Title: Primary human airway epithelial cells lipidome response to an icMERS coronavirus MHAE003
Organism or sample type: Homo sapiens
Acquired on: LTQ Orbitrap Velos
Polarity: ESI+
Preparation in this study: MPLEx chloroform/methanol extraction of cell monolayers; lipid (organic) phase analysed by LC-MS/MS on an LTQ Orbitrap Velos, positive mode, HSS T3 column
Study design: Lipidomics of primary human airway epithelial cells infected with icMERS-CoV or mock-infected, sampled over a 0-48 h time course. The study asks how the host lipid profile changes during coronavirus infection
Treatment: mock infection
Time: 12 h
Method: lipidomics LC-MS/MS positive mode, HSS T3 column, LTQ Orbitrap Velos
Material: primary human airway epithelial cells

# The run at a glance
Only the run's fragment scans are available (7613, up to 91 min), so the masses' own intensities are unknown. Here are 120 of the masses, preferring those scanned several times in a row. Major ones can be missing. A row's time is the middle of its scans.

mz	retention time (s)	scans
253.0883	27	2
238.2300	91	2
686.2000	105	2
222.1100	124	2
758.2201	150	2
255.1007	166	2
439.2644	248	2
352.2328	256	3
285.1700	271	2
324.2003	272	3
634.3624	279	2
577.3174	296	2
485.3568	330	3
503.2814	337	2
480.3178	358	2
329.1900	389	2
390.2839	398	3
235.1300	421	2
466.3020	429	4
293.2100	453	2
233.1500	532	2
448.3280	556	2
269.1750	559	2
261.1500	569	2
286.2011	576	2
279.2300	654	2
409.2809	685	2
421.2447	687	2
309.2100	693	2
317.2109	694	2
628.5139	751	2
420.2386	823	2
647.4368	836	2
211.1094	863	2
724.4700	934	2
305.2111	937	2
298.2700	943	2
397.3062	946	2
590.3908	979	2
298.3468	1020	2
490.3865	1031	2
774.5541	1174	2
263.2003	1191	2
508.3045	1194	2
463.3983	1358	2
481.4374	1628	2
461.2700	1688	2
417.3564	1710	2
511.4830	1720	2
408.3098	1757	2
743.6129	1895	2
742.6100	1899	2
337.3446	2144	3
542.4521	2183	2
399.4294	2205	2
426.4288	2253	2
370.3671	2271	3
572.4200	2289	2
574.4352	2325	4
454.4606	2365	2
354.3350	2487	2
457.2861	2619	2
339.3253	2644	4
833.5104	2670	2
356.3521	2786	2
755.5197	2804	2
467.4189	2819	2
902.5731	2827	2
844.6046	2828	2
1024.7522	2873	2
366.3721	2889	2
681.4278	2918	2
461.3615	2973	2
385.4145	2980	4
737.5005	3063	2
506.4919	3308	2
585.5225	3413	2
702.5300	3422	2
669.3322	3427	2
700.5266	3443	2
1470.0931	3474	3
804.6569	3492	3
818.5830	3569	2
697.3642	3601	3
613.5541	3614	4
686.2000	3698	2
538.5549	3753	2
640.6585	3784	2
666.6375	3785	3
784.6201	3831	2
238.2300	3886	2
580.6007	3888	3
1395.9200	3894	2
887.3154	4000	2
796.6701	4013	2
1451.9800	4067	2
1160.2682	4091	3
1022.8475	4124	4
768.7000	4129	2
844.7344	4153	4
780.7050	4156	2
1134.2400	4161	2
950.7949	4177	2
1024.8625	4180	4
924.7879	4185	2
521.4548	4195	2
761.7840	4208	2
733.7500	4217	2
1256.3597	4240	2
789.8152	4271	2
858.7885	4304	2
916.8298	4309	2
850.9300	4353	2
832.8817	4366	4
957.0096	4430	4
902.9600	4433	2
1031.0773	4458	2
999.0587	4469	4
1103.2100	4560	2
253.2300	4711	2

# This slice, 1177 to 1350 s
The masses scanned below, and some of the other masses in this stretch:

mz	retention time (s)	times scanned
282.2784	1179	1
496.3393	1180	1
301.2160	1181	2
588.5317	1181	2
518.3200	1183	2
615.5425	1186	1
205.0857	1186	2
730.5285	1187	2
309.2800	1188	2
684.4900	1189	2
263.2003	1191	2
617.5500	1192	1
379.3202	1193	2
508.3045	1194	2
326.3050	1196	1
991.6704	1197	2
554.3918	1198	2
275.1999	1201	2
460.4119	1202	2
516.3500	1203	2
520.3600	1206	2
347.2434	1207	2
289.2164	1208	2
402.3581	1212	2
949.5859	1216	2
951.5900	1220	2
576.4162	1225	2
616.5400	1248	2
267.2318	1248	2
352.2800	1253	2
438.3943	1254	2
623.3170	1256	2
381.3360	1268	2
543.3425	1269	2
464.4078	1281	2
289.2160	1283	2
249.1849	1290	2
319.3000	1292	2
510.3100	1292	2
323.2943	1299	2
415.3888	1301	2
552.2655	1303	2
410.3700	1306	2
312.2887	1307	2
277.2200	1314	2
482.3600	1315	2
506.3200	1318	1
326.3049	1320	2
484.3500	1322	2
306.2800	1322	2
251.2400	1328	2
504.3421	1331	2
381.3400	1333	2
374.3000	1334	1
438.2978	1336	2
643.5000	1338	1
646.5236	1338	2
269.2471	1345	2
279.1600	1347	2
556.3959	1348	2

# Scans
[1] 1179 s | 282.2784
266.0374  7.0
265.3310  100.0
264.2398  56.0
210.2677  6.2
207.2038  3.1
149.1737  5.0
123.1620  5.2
Composition C18H36NO+; not identified further. Much of the strong signal is not assigned to this ion.

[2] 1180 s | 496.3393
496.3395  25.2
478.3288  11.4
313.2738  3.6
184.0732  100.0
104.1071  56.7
Fragments are those of a lysophosphatidylcholine. Mass fits LPC 16:0, C24H50NO7P, as [M+H]+.
Assigned peaks: 496.3395 C24H51NO7P+ (precursor); 478.3288 C24H49NO6P+; 184.0732 C5H15NO4P+; 104.1071 C5H14NO+

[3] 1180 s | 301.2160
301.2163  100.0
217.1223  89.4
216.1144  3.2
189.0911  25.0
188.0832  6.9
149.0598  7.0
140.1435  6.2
Ion C20H29O2+, likely [M+H]+ of C20H28O2; structure open. Confidence 0.85.
Assigned peaks: 301.2163 C20H29O2+ (precursor); 217.1223 C14H17O2+; 189.0911 C12H13O2+; 149.0598 C9H9O2+

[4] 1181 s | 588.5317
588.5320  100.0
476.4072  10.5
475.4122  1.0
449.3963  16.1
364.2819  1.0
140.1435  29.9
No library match. Candidate ion formulas, none certain: C38H70NO3+, score 0.78. If right, neutral C38H69NO3, [M+H]+. Under C38H70NO3+: assigned ions: 476.4072 C30H54NO3+, 449.3963 C29H53O3+, 140.1435 C9H18N+.

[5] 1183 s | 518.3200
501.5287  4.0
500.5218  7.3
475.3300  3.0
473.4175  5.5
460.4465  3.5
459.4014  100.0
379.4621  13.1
Appears at about the same time as scan 2, and together they fit one molecule, C24H50NO7P, as [M+H]+ there and [M+Na]+ here. That would make the ion C24H50NNaO7P+.

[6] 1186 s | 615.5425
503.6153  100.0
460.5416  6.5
Likely inorganic or metal-containing ion. Confidence 0.80.

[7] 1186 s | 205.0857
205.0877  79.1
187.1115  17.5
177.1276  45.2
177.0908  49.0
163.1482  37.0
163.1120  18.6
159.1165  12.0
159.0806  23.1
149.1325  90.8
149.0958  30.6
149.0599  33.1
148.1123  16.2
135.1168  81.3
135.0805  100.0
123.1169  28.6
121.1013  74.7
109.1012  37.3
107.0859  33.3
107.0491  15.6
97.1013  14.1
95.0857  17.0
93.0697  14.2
Composition C12H13O3+; not identified further.

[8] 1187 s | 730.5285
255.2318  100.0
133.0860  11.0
Likely CCCCCCCCCCCCCC(=O)OCCOCCOCCOCCOCCOCCOCCOCCOCCOCCOCCO or a close isomer (C36H72O13, [M+NH4]+). Confidence 0.76. Likely class: Fatty Acyls.
Assigned peaks: 255.2318 C16H31O2+; 133.0860 C6H13O3+

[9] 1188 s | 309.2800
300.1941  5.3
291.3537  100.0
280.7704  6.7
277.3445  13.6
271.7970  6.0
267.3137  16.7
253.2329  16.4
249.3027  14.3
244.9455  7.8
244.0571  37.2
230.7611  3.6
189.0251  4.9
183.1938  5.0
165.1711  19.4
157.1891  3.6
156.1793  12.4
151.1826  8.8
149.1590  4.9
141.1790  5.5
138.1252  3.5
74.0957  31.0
Tentative composition C20H37O2+. This scan alone may not settle the call. Much of the strong signal is not assigned to this ion.

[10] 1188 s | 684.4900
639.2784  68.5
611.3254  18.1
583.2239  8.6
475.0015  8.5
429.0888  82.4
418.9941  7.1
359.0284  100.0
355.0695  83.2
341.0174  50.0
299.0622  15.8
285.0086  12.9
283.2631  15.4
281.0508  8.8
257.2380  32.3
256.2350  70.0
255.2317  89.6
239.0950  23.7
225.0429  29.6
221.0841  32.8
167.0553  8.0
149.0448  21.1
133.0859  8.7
Likely siloxane background ion. Confidence 0.95.

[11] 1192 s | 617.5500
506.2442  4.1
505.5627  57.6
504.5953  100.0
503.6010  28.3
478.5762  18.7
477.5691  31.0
Likely inorganic or metal-containing ion. This scan alone may not settle the call. Confidence 0.78.

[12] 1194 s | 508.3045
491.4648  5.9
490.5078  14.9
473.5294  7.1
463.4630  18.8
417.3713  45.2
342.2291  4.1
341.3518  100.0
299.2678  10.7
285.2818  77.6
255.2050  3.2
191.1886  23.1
Composition C31H42NO5+; not identified further. This scan alone may not settle the call. Much of the strong signal is not assigned to this ion.

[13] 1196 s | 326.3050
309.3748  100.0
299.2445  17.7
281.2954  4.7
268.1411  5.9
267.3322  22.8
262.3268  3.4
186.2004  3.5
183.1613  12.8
Composition C20H40NO2+; not identified further. Much of the strong signal is not assigned to this ion.

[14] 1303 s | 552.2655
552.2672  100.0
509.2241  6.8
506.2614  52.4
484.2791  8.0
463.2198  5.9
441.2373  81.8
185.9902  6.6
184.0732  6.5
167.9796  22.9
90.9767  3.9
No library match. No formula scored well. Precursor loses CH2O2 to 506.2614.

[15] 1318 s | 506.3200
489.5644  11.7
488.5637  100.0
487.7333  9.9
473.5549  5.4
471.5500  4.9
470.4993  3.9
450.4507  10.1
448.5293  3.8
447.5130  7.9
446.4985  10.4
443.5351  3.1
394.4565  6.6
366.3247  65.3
Tentative composition C25H49NO7P+. This scan alone may not settle the call. Much of the strong signal is not assigned to this ion.

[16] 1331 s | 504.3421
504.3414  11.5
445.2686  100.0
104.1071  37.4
Ion C24H52NNaO6P+, likely [M+Na]+ of C24H52NO6P; structure open. Confidence 0.99. Likely class: Glycerophospholipids.
Assigned peaks: 504.3414 C24H52NNaO6P+ (precursor); 445.2686 C21H43NaO6P+; 104.1071 C5H14NO+

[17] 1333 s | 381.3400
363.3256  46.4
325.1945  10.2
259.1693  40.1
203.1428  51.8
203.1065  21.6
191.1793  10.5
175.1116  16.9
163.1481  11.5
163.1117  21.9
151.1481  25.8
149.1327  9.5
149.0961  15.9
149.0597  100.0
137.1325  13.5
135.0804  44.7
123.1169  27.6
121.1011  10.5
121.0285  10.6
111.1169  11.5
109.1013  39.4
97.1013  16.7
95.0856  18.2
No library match. No formula scored well. Fragments with one fitting formula: 163.1481 C12H19+, 151.1481 C11H19+, 149.1327 C11H17+, 137.1325 C10H17+, 123.1169 C9H15+, 121.1011 C9H13+, 111.1169 C8H15+, 109.1013 C8H13+, 97.1013 C7H13+, 95.0856 C7H11+.

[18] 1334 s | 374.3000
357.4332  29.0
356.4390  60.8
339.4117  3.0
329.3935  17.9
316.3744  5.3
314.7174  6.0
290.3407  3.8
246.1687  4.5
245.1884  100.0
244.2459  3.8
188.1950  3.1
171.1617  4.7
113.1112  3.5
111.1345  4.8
Tentative composition C22H41NNaO2+. Another ion of the same compound would help confirm this.

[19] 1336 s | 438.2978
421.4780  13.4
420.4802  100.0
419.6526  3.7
Composition C21H45NO6P+; not identified further. This scan alone may not settle the call. Much of the strong signal is not assigned to this ion.

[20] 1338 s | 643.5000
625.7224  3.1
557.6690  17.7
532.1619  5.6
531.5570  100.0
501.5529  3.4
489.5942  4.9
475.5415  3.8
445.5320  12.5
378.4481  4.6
Likely inorganic or metal-containing ion. This scan alone may not settle the call. Confidence 0.78.

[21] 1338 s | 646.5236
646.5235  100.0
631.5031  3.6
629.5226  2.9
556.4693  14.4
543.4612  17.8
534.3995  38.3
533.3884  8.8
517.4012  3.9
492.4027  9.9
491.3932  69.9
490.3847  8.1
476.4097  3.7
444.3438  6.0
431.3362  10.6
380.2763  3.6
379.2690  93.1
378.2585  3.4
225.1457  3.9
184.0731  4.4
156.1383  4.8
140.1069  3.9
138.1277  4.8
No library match. Candidate ion formulas, none certain: C36H72NO8+, score 0.33. Fragments with one fitting formula: 138.1277 C9H16N+.

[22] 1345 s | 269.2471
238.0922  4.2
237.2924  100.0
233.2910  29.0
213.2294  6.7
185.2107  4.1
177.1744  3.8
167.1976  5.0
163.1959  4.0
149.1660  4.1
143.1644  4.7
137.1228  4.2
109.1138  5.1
Composition C17H33O2+; not identified further. This scan alone may not settle the call. Much of the strong signal is not assigned to this ion.

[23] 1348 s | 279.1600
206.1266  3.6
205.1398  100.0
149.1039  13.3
Composition C16H23O4+; not identified further. This scan alone may not settle the call. Much of the strong signal is not assigned to this ion.

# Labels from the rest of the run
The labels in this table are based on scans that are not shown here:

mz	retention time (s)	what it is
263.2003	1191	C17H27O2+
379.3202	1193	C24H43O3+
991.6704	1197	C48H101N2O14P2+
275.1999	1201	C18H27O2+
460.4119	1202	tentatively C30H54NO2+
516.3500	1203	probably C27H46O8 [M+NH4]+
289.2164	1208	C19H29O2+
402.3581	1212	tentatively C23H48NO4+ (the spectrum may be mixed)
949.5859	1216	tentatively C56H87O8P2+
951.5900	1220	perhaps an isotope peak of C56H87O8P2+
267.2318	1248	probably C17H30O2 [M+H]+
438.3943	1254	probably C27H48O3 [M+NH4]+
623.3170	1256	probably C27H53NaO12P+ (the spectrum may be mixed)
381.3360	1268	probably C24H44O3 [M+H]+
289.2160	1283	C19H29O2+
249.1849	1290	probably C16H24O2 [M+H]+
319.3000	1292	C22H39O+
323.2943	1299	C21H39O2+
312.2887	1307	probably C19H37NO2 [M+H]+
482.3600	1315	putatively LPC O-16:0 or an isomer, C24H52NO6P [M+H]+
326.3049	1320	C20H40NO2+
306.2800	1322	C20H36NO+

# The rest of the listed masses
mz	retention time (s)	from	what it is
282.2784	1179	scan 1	probably C18H36NO+ (the spectrum may be mixed)
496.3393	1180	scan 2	LPC 16:0, C24H50NO7P [M+H]+
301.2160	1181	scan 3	probably C20H28O2 [M+H]+
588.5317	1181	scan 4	unknown
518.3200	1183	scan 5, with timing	probably [M+Na]+ of the molecule that gives 496.3393 (LPC 16:0)
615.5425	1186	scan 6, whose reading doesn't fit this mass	unknown
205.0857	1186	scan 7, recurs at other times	probably C12H13O3+ (perhaps background, or a peak's tail)
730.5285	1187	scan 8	likely CCCCCCCCCCCCCC(=O)OCCOCCOCCOCCOCCOCCOCCOCCOCCOCCOCCO or an isomer, C36H72O13 [M+NH4]+, usually a lab contaminant
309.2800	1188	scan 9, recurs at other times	tentatively C20H37O2+ (the spectrum may be mixed) (perhaps background, or a peak's tail)
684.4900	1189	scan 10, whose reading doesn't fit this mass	unknown
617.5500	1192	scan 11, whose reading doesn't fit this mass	unknown
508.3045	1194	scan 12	probably C31H42NO5+ (the spectrum may be mixed)
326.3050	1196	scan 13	probably C20H40NO2+ (the spectrum may be mixed)
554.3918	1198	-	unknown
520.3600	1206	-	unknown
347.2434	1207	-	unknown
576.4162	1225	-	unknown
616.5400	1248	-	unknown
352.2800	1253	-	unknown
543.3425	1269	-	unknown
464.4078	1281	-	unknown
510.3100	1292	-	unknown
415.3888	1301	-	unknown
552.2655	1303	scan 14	unknown
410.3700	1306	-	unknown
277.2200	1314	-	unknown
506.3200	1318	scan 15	tentatively C25H49NO7P+ (the spectrum may be mixed)
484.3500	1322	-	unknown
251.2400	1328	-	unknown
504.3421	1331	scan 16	probably C24H52NO6P [M+Na]+
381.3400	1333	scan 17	unknown
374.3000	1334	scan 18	tentatively C22H41NNaO2+
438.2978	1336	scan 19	probably C21H45NO6P+ (the spectrum may be mixed)
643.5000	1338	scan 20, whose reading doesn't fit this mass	unknown
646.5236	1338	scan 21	unknown
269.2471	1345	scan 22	probably C17H33O2+ (the spectrum may be mixed)
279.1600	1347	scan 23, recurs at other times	probably C16H23O4+ (the spectrum may be mixed) (perhaps background, or a peak's tail)
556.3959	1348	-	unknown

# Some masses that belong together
- At 1180 s, 2 masses probably come from one molecule, LPC 16:0 (C24H50NO7P): 496.3393 [M+H]+ and 518.3200 [M+Na]+.